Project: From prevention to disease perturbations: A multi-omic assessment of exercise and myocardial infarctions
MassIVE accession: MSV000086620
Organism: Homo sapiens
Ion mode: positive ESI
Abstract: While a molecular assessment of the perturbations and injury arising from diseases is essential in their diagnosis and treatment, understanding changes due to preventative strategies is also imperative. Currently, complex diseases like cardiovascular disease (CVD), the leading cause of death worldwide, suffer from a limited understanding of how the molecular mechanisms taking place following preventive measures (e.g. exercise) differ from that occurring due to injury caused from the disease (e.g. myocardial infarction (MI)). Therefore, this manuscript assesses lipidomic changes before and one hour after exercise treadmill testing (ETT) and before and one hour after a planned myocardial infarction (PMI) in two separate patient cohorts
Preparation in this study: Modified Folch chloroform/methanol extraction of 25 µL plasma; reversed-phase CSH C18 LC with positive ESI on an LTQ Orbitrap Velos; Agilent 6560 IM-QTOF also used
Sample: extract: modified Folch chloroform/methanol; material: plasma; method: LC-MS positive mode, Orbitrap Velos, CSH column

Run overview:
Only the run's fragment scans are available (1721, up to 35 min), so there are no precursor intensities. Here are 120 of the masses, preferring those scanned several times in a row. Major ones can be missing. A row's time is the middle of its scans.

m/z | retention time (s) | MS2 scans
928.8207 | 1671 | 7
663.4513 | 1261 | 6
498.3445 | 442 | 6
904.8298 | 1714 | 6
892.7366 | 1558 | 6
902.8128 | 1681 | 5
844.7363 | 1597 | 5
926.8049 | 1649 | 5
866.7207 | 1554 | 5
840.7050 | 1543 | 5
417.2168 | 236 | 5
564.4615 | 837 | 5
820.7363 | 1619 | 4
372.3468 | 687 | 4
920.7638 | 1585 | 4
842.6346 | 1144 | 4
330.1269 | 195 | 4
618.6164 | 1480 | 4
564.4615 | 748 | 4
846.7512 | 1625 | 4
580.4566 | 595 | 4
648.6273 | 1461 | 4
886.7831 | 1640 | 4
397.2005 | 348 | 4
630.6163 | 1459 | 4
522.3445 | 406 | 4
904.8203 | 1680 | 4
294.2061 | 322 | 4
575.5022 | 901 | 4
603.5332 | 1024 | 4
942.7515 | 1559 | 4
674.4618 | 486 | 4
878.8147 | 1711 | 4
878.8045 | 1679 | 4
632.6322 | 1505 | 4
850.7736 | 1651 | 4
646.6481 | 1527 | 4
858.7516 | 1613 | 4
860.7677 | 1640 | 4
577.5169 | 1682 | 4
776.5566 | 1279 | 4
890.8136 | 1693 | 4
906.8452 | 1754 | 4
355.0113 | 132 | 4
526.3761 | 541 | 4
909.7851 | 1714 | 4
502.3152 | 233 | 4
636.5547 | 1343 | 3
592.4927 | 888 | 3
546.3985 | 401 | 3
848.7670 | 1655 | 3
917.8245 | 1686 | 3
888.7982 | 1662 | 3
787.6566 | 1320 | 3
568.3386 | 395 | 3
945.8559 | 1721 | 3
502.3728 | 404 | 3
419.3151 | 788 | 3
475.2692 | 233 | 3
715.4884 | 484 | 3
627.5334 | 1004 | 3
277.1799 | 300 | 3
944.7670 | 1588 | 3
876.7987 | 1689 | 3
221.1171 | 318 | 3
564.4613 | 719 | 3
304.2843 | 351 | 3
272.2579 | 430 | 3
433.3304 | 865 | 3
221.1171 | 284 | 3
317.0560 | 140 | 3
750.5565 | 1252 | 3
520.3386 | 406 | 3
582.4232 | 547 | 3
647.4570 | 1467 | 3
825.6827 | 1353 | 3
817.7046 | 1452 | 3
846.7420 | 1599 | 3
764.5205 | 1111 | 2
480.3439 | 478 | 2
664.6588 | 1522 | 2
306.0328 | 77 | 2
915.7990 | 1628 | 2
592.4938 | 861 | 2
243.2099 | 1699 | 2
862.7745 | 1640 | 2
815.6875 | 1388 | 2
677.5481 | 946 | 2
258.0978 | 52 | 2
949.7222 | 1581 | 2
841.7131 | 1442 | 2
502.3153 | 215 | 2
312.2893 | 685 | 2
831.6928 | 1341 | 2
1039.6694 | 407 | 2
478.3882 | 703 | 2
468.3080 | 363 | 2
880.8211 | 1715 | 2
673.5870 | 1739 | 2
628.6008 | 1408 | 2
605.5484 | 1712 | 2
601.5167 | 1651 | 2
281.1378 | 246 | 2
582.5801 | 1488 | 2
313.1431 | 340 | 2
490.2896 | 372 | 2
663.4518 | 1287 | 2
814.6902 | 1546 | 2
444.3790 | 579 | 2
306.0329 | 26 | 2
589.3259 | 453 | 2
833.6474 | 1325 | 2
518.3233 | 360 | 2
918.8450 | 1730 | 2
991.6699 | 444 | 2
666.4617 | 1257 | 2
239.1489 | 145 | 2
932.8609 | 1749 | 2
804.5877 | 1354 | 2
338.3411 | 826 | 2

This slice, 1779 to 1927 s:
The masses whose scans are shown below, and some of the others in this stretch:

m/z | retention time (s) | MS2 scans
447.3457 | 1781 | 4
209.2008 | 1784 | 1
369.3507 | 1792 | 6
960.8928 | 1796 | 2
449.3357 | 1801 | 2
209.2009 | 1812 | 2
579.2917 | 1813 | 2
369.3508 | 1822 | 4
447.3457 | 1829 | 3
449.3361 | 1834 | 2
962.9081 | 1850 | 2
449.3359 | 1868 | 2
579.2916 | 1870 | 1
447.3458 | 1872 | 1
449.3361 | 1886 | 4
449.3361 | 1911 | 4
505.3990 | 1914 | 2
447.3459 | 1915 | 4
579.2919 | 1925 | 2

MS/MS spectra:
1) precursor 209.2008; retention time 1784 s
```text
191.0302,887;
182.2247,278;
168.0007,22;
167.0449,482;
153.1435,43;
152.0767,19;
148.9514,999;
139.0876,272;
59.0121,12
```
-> Ion formula C13H25N2+; adduct and structure open. This scan alone may not settle the call. Some main peaks are unassigned, so the spectrum may be mixed.

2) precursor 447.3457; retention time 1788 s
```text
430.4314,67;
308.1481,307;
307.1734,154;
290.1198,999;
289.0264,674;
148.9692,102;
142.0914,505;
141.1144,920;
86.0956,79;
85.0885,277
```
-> Ion formula probably C28H47O4+. This scan alone may not settle the call. Some main peaks are unassigned, so the spectrum may be mixed.

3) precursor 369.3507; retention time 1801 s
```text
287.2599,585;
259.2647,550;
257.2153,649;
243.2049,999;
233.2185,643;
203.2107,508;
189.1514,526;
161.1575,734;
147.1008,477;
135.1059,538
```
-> Ion formula probably C27H45+. This scan alone may not settle the call. Some main peaks are unassigned, so the spectrum may be mixed.

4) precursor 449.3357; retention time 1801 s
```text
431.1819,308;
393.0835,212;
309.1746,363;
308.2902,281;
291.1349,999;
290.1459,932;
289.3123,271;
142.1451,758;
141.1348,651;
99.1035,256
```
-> Ion formula probably C26H45N2O4+. This scan alone may not settle the call. Some main peaks are unassigned, so the spectrum may be mixed.

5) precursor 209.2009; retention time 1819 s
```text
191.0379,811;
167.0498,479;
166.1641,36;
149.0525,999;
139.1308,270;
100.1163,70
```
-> Reads as siloxane background ion. This scan alone may not settle the call. Estimated probability 0.93.

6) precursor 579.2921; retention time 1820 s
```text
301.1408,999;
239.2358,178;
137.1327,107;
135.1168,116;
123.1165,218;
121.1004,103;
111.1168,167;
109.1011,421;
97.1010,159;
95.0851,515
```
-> Ion formula probably C32H44NaO8+. Estimated probability 0.59.

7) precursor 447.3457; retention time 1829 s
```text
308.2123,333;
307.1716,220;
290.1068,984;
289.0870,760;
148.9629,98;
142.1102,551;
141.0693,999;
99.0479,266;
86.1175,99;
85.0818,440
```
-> Ion formula probably C28H47O4+. Some main peaks are unassigned, so the spectrum may be mixed.

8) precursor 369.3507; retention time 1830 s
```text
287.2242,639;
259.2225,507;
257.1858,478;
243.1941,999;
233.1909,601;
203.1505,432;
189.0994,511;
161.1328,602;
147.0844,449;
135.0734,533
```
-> Ion formula C27H45+; adduct and structure open. This scan alone may not settle the call. Some main peaks are unassigned, so the spectrum may be mixed.

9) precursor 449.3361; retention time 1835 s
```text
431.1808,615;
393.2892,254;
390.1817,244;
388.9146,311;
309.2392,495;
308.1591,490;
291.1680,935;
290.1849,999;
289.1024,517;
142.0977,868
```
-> Ion formula probably C26H45N2O4+. This scan alone may not settle the call.

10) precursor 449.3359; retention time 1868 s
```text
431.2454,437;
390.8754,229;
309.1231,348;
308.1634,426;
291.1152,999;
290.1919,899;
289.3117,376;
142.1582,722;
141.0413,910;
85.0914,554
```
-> Ion formula probably C26H45N2O4+. This scan alone may not settle the call. Some main peaks are unassigned, so the spectrum may be mixed.

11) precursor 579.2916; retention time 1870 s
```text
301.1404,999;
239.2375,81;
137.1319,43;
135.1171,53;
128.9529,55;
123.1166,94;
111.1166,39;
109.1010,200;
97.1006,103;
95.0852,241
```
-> Fragment formulas: 301.1404 C16H22NaO4+, 95.0852 C7H11+. Ion formula probably C32H44NaO8+. Estimated probability 0.59.

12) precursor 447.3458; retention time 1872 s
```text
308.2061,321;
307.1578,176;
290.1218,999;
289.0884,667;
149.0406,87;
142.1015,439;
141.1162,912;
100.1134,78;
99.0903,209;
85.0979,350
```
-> Ion formula probably C28H47O4+. Some main peaks are unassigned, so the spectrum may be mixed.

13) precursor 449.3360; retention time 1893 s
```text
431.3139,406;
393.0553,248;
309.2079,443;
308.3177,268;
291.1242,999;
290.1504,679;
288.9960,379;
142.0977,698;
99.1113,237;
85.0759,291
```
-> Ion formula probably C26H45N2O4+. This scan alone may not settle the call.

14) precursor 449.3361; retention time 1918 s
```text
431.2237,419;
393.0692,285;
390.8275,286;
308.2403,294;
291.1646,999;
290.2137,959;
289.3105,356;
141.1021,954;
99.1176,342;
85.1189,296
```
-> Ion formula probably C26H45N2O4+.

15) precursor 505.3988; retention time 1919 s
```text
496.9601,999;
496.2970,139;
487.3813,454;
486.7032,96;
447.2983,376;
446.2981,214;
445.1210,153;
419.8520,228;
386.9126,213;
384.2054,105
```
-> Ion formula probably C30H53N2O4+. This scan alone may not settle the call. Some main peaks are unassigned, so the spectrum may be mixed.

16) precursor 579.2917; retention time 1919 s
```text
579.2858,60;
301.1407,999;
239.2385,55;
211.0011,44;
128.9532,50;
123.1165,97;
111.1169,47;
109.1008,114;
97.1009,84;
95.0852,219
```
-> Ion formula probably C32H44NaO8+. Estimated probability 0.59.

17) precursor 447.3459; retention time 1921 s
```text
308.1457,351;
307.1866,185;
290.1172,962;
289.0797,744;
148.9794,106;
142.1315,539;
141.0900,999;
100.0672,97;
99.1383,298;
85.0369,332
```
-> Ion formula probably C28H47O4+. Some main peaks are unassigned, so the spectrum may be mixed.

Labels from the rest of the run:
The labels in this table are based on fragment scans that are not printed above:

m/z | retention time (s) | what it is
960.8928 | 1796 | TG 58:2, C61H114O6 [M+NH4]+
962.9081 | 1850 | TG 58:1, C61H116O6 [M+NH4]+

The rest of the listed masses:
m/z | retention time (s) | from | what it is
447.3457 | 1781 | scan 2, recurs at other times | tentatively C28H47O4+ (the spectrum may be mixed) (perhaps background, or a peak's tail)
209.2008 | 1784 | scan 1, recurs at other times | probably C13H25N2+ (the spectrum may be mixed) (perhaps background, or a peak's tail)
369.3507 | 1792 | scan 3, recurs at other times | tentatively C27H45+ (the spectrum may be mixed) (perhaps background, or a peak's tail)
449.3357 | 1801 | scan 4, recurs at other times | tentatively C26H45N2O4+ (the spectrum may be mixed) (perhaps background, or a peak's tail)
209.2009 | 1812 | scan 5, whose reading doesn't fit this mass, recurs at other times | unknown (perhaps background, or a peak's tail)
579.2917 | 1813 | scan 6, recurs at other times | tentatively C32H44NaO8+ (perhaps background, or a peak's tail)
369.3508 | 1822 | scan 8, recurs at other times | probably C27H45+ (the spectrum may be mixed) (perhaps background, or a peak's tail)
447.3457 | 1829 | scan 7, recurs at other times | tentatively C28H47O4+ (the spectrum may be mixed) (perhaps background, or a peak's tail)
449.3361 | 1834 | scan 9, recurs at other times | tentatively C26H45N2O4+ (perhaps background, or a peak's tail)
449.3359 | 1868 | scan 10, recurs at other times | tentatively C26H45N2O4+ (the spectrum may be mixed) (perhaps background, or a peak's tail)
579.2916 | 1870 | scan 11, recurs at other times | tentatively C32H44NaO8+ (perhaps background, or a peak's tail)
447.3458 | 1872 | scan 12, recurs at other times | tentatively C28H47O4+ (the spectrum may be mixed) (perhaps background, or a peak's tail)
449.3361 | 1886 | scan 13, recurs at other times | tentatively C26H45N2O4+ (perhaps background, or a peak's tail)
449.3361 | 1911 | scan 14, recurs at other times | tentatively C26H45N2O4+ (perhaps background, or a peak's tail)
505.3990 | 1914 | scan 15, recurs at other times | tentatively C30H53N2O4+ (the spectrum may be mixed) (perhaps background, or a peak's tail)
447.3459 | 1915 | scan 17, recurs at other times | tentatively C28H47O4+ (the spectrum may be mixed) (perhaps background, or a peak's tail)
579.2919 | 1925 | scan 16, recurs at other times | tentatively C32H44NaO8+ (perhaps background, or a peak's tail)